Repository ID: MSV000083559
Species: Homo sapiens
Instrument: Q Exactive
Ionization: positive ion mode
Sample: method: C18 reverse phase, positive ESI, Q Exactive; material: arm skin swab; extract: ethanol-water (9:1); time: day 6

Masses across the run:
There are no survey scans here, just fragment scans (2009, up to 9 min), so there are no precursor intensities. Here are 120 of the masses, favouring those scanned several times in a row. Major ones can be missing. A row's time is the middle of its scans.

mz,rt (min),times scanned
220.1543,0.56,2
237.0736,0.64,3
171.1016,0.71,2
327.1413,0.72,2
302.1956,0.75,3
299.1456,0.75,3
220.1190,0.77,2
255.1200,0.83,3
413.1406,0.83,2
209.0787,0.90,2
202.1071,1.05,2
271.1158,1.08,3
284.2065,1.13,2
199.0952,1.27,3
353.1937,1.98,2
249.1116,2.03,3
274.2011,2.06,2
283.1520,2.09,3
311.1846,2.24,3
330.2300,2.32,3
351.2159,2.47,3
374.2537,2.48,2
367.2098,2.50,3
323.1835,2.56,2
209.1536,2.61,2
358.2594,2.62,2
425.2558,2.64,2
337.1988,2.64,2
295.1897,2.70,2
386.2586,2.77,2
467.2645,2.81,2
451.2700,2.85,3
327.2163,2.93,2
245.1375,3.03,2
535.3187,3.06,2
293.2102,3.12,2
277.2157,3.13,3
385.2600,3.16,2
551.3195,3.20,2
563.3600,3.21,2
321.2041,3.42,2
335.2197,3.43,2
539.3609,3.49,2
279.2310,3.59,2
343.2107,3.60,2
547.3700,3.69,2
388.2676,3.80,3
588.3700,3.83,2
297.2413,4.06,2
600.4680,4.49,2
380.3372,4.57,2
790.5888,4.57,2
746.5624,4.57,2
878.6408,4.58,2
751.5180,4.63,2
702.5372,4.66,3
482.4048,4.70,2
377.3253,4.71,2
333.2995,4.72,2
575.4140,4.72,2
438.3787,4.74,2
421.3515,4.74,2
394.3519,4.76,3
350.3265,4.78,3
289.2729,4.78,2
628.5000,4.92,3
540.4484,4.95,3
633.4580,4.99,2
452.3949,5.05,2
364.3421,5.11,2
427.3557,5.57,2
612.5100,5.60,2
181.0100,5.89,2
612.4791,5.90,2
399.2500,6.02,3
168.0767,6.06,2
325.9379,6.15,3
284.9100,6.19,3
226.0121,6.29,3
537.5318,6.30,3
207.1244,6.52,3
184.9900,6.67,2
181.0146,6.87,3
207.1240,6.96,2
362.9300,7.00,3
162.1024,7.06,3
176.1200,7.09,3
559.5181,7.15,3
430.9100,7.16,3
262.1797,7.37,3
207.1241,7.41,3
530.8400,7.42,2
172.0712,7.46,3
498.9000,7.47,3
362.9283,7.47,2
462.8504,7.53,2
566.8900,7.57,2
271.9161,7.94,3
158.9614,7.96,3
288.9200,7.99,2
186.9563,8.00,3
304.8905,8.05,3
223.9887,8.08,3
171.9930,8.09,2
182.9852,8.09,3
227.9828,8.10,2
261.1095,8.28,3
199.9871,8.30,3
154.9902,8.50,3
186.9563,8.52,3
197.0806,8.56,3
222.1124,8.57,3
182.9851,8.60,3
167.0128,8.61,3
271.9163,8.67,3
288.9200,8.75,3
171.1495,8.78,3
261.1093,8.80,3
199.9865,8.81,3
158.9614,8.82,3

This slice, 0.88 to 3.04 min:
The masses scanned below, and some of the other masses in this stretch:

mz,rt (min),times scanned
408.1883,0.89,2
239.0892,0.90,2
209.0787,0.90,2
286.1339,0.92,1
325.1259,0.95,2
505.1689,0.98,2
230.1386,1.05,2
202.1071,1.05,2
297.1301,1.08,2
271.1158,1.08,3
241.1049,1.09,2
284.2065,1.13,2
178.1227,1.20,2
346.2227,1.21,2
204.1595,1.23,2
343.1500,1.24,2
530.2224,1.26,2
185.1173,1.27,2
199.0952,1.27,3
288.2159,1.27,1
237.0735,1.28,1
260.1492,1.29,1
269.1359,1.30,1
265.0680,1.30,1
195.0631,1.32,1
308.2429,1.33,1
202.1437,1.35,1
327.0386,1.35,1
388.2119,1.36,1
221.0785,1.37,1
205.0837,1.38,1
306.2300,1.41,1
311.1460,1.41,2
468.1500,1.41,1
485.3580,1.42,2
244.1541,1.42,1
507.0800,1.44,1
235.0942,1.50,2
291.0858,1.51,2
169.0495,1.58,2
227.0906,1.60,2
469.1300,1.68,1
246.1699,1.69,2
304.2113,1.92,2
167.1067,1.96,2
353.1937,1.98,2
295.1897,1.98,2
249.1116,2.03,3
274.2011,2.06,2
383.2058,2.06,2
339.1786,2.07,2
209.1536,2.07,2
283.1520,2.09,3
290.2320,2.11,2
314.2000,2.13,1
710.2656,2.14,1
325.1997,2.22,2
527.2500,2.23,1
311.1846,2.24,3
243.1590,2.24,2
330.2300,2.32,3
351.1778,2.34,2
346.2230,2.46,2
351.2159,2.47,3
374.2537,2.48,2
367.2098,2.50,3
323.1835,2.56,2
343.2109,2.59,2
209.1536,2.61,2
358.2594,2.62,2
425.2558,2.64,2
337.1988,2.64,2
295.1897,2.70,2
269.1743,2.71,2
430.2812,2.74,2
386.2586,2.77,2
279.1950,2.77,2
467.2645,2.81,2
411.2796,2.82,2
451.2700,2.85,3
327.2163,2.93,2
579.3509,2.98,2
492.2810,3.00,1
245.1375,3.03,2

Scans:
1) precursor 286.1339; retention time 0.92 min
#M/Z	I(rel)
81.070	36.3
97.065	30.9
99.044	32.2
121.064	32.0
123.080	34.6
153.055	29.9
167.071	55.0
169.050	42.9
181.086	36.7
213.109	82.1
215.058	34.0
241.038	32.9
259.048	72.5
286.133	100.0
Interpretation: Low-mass fragments fit 81.070 C6H9+. No formula scored well. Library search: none.

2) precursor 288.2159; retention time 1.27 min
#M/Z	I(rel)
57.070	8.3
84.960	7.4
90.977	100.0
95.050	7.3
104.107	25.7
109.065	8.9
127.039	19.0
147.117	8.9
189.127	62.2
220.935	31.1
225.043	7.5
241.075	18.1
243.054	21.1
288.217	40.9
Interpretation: Ion formula probably C15H30NO4+. This scan alone may not settle the call.

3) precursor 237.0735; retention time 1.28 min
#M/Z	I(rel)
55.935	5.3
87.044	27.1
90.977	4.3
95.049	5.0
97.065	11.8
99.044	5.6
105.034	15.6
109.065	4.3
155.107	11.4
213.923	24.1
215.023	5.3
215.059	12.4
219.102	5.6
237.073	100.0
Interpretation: C10H14NaO5+; most likely C10H14O5 as [M+Na]+. No structure assigned. This scan alone may not settle the call. (p = 0.72).
Peak formulas, by exact mass:
87.044 C4H7O2+
95.049 C6H7O+
97.065 C6H9O+
99.044 C5H7O2+
105.034 C7H5O+
109.065 C7H9O+
237.073 C10H14NaO5+ (precursor)

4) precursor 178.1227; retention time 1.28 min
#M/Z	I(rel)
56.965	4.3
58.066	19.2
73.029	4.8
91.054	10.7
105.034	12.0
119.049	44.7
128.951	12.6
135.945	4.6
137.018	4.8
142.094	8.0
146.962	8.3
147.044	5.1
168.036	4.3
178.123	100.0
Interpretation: Tentatively trimethyl(phenacyl)azanium, C[N+](C)(C)CC(=O)c1ccccc1 or a related isomer (C11H16NO, [M]+). (p = 0.51).
Possible structures for C11H16NO [M]+ (probability):
trimethyl(phenacyl)azanium, C[N+](C)(C)CC(=O)c1ccccc1, p=50%
not listed, p=50%
Peak formulas, by exact mass:
58.066 C3H8N+
91.054 C7H7+
105.034 C7H5O+
119.049 C8H7O+
178.123 C11H16NO+ (precursor)

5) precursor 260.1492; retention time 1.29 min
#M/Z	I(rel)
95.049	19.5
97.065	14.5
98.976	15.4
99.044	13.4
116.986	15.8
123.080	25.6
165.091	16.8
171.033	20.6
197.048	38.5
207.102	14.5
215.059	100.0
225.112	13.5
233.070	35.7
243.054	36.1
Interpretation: Ion formula probably C12H22NO5+. This scan alone may not settle the call. Much of the strong signal is not assigned to this ion.

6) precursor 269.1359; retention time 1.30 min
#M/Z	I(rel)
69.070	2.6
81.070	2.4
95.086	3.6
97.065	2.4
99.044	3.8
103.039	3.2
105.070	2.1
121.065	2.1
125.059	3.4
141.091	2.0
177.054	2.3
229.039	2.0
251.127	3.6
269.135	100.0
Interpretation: Ion formula probably C12H22NaO5+. Possibly formed in the source. (p = 0.58).
Peak formulas, by exact mass:
69.070 C5H9+
81.070 C6H9+
95.086 C7H11+
97.065 C6H9O+
99.044 C5H7O2+
103.039 C4H7O3+
105.070 C8H9+
121.065 C8H9O+
125.059 C7H9O2+
141.091 C8H13O2+
251.127 C12H20NaO4+
269.135 C12H22NaO5+ (precursor)

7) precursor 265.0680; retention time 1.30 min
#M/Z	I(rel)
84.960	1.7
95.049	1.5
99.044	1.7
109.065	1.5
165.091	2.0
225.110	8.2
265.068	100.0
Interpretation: The ion is C11H14NaO6+. This ion alone may not settle the call.

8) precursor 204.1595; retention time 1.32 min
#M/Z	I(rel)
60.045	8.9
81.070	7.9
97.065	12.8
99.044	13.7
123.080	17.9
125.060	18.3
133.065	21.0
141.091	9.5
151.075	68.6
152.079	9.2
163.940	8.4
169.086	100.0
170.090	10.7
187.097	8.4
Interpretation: Ion formula probably C10H22NO3+. Much of the strong signal is not assigned to this ion.

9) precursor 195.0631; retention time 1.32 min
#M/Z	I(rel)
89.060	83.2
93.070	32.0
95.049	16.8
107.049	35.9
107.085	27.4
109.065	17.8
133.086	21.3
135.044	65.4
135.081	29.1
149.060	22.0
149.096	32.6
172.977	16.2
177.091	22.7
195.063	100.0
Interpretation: Ion formula probably C8H12NaO4+. This scan alone may not settle the call. (p = 0.77).
Peak formulas, by exact mass:
89.060 C4H9O2+
93.070 C7H9+
95.049 C6H7O+
107.049 C7H7O+
109.065 C7H9O+
135.044 C8H7O2+
195.063 C8H12NaO4+ (precursor)

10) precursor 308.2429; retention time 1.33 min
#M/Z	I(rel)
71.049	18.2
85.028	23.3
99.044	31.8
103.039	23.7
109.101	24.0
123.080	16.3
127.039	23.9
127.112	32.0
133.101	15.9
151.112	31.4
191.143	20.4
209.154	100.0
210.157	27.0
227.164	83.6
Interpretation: C15H34NO5+; most likely C15H30O5 as [M+NH4]+. No structure assigned. (p = 0.75).
Peak formulas, by exact mass:
71.049 C4H7O+
85.028 C4H5O2+
99.044 C5H7O2+
103.039 C4H7O3+
109.101 C8H13+
127.039 C6H7O3+
127.112 C8H15O+
133.101 C10H13+
151.112 C10H15O+
191.143 C13H19O+
209.154 C13H21O2+
227.164 C13H23O3+

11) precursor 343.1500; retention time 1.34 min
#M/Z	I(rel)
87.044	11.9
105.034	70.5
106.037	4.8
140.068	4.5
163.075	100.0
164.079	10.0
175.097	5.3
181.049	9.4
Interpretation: Ranked ion formulas (unconfirmed): C15H23N2O7+ 0.65. Top candidate: [M+H]+ of C15H22N2O7. Assuming C15H23N2O7+: fragments: 181.049 C9H9O4+, 175.097 C8H15O4+, 163.075 C10H11O2+, 105.034 C7H5O+, 87.044 C4H7O2+. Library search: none.

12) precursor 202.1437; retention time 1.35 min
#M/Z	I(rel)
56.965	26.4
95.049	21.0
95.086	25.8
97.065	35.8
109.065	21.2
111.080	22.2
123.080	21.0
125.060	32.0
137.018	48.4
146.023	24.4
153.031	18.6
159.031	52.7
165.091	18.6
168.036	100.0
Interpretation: C10H20NO3+; most likely C10H16O3 as [M+NH4]+. No structure assigned. (p = 0.81).
Peak formulas, by exact mass:
95.049 C6H7O+
95.086 C7H11+
97.065 C6H9O+
109.065 C7H9O+
111.080 C7H11O+
125.060 C7H9O2+

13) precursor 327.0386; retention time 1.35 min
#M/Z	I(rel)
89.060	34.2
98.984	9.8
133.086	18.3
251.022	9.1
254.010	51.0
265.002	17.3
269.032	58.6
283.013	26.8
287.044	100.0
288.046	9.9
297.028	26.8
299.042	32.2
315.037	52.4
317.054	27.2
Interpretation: Neutral losses: CH2O to 297.028. Low-mass fragments fit 89.060 C4H9O2+. Commonly read as 89.060 (polyethylene glycol unit), though other structures fit. No formula scored well. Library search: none.

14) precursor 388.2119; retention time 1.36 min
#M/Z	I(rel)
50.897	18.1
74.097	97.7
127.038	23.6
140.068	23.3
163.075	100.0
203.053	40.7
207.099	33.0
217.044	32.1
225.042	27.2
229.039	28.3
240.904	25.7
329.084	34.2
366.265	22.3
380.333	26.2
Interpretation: Ion formula probably C22H30NO5+.

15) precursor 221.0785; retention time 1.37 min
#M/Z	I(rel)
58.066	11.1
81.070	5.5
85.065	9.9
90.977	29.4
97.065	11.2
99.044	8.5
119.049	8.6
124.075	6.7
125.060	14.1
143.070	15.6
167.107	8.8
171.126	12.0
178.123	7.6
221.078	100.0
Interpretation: C10H14NaO4+; most likely C10H14O4 as [M+Na]+. No structure assigned. This scan alone may not settle the call. (p = 0.70).
Possible structures for C10H14O4 [M+Na]+ (probability):
Guaifenesin, COc1ccccc1OCC(O)CO, p=14%
not listed, p=86%
Peak formulas, by exact mass:
81.070 C6H9+
85.065 C5H9O+
97.065 C6H9O+
99.044 C5H7O2+
119.049 C8H7O+
125.060 C7H9O2+
143.070 C7H11O3+
221.078 C10H14NaO4+ (precursor)

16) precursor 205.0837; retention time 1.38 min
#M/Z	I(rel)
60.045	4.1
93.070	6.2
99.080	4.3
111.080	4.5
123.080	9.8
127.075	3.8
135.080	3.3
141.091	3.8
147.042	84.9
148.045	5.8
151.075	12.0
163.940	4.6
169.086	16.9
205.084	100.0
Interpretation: Ion formula probably C10H14NaO3+. (p = 0.65).
Possible structures for C10H14O3 [M+Na]+ (probability):
2,2,6-trimethyl-7,7a-dihydro-3aH-1,3-benzodioxol-4-one, CC1=CC(=O)C2OC(C)(C)OC2C1, p=5%
2,2-dimethyl-4,4a,8,8a-tetrahydro-1,3-benzodioxin-5-one, CC1(C)OCC2C(=O)C=CCC2O1, p=4%
2,2,3a-trimethyl-4,7a-dihydro-1,3-benzodioxol-5-one, CC1(C)OC2C=CC(=O)CC2(C)O1, p=3%
not listed, p=88%
Peak formulas, by exact mass:
93.070 C7H9+
99.080 C6H11O+
111.080 C7H11O+
127.075 C7H11O2+
141.091 C8H13O2+
147.042 C7H8NaO2+
151.075 C9H11O2+
169.086 C9H13O3+
205.084 C10H14NaO3+ (precursor)

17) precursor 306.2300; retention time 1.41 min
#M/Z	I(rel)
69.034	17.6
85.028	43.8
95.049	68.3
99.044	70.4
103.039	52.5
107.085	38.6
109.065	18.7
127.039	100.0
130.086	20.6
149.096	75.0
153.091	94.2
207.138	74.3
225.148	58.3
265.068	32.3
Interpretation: Low-mass fragments fit 103.039 C4H7O3+, 85.028 C4H5O2+, 69.034 C4H5O+. No formula scored well. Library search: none.

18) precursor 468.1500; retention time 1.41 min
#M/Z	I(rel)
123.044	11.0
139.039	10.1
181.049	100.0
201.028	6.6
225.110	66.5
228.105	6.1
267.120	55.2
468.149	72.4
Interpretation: Ranked ion formulas (unconfirmed): C18H28N3NaO8P+ 0.24. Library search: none.

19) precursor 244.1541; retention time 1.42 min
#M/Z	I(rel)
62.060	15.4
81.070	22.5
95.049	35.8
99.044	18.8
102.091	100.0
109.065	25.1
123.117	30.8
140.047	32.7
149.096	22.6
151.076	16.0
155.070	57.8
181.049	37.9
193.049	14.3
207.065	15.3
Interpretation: Ion formula probably C12H22NO4+. (p = 0.81).
Peak formulas, by exact mass:
81.070 C6H9+
95.049 C6H7O+
99.044 C5H7O2+
109.065 C7H9O+
123.117 C9H15+
140.047 C7H8O3+•
149.096 C10H13O+
151.076 C9H11O2+
155.070 C8H11O3+

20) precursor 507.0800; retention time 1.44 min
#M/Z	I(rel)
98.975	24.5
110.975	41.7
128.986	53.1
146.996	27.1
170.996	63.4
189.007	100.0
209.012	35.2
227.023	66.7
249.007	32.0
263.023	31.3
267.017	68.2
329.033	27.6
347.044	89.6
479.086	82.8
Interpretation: Likely metal adduct ion. (p = 0.75)

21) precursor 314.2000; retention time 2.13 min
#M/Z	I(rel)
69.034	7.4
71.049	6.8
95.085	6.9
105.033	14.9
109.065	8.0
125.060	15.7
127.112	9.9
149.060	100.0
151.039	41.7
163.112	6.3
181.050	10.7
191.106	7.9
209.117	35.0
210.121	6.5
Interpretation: Low-mass fragments fit 95.085 C7H11+, 71.049 C4H7O+, 69.034 C4H5O+. No formula scored well. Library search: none.

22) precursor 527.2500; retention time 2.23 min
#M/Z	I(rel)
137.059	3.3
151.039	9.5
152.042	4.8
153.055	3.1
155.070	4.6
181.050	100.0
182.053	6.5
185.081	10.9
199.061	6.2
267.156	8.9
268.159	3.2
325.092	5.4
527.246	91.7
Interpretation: Ion formula probably C24H40NaO11+. (p = 0.63).
Peak formulas, by exact mass:
151.039 C8H7O3+
155.070 C8H11O3+
181.050 C9H9O4+
185.081 C9H13O4+
199.061 C9H11O5+
267.156 C13H24NaO4+
527.246 C24H40NaO11+ (precursor)

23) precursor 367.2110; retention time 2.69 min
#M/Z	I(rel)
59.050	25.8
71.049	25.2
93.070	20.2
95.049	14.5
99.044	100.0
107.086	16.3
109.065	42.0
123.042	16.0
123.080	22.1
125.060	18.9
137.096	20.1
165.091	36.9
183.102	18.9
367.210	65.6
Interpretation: The ion is C20H31O6+. This scan alone may not settle the call. (p = 0.96).
Peak formulas, by exact mass:
59.050 C3H7O+
71.049 C4H7O+
93.070 C7H9+
95.049 C6H7O+
99.044 C5H7O2+
107.086 C8H11+
109.065 C7H9O+
125.060 C7H9O2+
137.096 C9H13O+
165.091 C10H13O2+
183.102 C10H15O3+
367.210 C20H31O6+ (precursor)

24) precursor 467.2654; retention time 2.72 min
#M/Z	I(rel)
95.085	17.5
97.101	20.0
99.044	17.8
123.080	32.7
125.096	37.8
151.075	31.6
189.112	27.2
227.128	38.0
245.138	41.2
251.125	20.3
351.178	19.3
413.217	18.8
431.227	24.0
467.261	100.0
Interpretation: Low-mass fragments fit 97.101 C7H13+, 95.085 C7H11+. Ranked ion formulas (unconfirmed): C25H39O8+ 0.22; C26H35N4O4+ 0.09. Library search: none.

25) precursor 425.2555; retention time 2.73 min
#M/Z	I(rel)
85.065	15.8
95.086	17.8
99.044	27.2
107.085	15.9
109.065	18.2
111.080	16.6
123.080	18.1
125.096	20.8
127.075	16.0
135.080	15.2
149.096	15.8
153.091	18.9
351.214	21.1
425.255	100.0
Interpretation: Low-mass fragments fit 107.085 C8H11+, 95.086 C7H11+. No formula scored well. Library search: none.

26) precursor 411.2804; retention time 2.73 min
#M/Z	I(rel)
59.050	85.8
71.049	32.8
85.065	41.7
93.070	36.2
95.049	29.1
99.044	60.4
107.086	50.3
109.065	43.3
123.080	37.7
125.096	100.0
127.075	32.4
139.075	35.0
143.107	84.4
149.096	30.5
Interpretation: Low-mass fragments fit 107.086 C8H11+, 93.070 C7H9+, 85.065 C5H9O+, 71.049 C4H7O+, 59.050 C3H7O+. No formula scored well. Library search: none.

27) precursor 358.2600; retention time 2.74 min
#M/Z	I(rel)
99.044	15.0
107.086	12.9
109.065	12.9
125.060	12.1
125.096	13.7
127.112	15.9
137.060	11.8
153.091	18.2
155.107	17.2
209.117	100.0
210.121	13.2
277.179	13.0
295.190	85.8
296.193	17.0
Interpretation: C19H36NO5+; most likely C19H32O5 as [M+NH4]+. No structure assigned. This scan alone may not settle the call. (p = 0.79).
Peak formulas, by exact mass:
99.044 C5H7O2+
107.086 C8H11+
109.065 C7H9O+
125.060 C7H9O2+
127.112 C8H15O+
137.060 C8H9O2+
153.091 C9H13O2+
155.107 C9H15O2+
277.179 C17H25O3+
295.190 C17H27O4+

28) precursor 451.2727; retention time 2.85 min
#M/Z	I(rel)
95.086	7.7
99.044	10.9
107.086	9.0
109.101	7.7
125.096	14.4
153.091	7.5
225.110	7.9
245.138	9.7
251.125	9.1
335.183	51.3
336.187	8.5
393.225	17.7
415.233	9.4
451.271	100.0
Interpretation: Low-mass fragments fit 109.101 C8H13+, 107.086 C8H11+, 95.086 C7H11+. No formula scored well. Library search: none.

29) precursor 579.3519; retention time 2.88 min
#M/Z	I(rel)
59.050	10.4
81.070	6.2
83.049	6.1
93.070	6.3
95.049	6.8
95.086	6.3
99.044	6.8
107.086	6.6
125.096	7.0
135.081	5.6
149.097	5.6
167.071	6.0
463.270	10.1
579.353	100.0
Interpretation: Ion formula probably C32H51O9+. This ion alone may not settle the call. (p = 0.59).
Peak formulas, by exact mass:
59.050 C3H7O+
81.070 C6H9+
83.049 C5H7O+
93.070 C7H9+
95.049 C6H7O+
95.086 C7H11+
99.044 C5H7O2+
107.086 C8H11+
135.081 C9H11O+
149.097 C10H13O+
167.071 C9H11O3+
463.270 C26H39O7+
579.353 C32H51O9+ (precursor)

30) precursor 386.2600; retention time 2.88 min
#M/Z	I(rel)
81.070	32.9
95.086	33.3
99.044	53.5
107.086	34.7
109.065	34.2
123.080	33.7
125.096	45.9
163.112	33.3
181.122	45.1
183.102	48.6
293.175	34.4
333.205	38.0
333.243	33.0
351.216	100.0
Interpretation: Low-mass fragments fit 107.086 C8H11+, 95.086 C7H11+, 81.070 C6H9+. No formula scored well. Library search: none.

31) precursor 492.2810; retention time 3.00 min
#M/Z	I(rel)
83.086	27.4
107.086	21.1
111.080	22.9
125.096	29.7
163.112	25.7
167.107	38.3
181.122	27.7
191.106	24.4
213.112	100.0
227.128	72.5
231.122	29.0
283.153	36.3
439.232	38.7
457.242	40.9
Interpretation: Ion formula probably C23H42NO10+.
Peak formulas, by exact mass:
83.086 C6H11+
107.086 C8H11+
111.080 C7H11O+
163.112 C11H15O+
167.107 C10H15O2+
181.122 C11H17O2+
191.106 C12H15O2+
213.112 C11H17O4+
227.128 C12H19O4+
231.122 C11H19O5+
283.153 C15H23O5+
439.232 C23H35O8+
457.242 C23H37O9+

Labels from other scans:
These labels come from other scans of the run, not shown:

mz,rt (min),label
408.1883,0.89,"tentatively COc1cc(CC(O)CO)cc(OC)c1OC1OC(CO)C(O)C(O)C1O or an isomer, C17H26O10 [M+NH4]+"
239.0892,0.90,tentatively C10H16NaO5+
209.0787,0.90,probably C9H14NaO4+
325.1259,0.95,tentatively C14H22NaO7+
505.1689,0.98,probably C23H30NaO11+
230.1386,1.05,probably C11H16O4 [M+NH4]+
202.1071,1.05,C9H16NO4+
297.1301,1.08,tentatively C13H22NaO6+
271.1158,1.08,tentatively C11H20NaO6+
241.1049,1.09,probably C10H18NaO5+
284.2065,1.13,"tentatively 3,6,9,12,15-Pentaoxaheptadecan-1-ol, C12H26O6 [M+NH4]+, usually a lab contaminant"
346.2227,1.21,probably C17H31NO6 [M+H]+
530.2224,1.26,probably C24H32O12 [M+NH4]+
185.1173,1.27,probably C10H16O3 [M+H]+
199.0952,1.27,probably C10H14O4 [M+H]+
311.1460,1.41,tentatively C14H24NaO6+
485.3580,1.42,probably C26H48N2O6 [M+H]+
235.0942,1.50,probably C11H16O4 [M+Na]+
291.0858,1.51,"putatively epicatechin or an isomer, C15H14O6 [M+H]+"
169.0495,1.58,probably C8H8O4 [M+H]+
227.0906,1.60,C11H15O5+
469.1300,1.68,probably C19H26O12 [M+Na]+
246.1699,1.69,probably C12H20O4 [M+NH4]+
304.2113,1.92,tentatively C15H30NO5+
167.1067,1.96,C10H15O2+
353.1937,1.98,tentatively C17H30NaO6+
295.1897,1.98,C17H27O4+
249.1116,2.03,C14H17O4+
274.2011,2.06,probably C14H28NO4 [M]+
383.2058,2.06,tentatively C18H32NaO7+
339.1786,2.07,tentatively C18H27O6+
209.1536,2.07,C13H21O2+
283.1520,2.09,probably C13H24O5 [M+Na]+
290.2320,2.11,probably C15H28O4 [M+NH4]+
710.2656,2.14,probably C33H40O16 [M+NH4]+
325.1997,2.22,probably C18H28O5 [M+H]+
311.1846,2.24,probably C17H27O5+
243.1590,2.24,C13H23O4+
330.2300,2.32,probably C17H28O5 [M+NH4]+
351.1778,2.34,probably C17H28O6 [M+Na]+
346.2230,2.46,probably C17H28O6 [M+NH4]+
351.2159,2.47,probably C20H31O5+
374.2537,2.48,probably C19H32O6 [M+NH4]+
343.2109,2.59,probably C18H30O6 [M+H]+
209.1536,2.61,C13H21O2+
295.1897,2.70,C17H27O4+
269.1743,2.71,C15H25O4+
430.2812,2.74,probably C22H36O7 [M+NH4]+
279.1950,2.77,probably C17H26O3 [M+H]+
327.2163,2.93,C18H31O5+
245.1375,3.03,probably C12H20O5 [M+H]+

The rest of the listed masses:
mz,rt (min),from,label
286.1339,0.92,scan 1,unlabelled
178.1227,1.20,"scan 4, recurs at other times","tentatively trimethyl(phenacyl)azanium or an isomer, C11H16NO [M]+ (perhaps background, or a peak's tail)"
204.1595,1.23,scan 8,tentatively C10H22NO3+ (the spectrum may be mixed)
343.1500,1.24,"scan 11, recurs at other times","unlabelled (perhaps background, or a peak's tail)"
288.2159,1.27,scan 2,tentatively C15H30NO4+
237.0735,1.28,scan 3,probably C10H14O5 [M+Na]+
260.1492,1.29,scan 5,tentatively C12H22NO5+ (the spectrum may be mixed)
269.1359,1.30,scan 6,tentatively C12H22NaO5+
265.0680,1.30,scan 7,probably C11H14NaO6+
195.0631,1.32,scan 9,tentatively C8H12NaO4+
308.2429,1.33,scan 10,probably C15H30O5 [M+NH4]+
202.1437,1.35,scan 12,probably C10H16O3 [M+NH4]+
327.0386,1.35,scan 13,unlabelled
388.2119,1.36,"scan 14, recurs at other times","tentatively C22H30NO5+ (perhaps background, or a peak's tail)"
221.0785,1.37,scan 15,probably C10H14O4 [M+Na]+
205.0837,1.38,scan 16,tentatively C10H14NaO3+
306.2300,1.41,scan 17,unlabelled
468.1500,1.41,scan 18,unlabelled
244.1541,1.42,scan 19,tentatively C12H22NO4+
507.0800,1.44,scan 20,probably a metal adduct ion
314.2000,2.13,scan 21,unlabelled
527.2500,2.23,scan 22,tentatively C24H40NaO11+
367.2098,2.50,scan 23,probably C20H31O6+
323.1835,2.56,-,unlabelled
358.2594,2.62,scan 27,probably C19H32O5 [M+NH4]+
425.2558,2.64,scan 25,unlabelled
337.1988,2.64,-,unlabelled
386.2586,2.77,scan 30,unlabelled
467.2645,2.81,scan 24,unlabelled
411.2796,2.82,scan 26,unlabelled
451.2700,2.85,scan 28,unlabelled
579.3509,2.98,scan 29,tentatively C32H51O9+
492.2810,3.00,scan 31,tentatively C23H42NO10+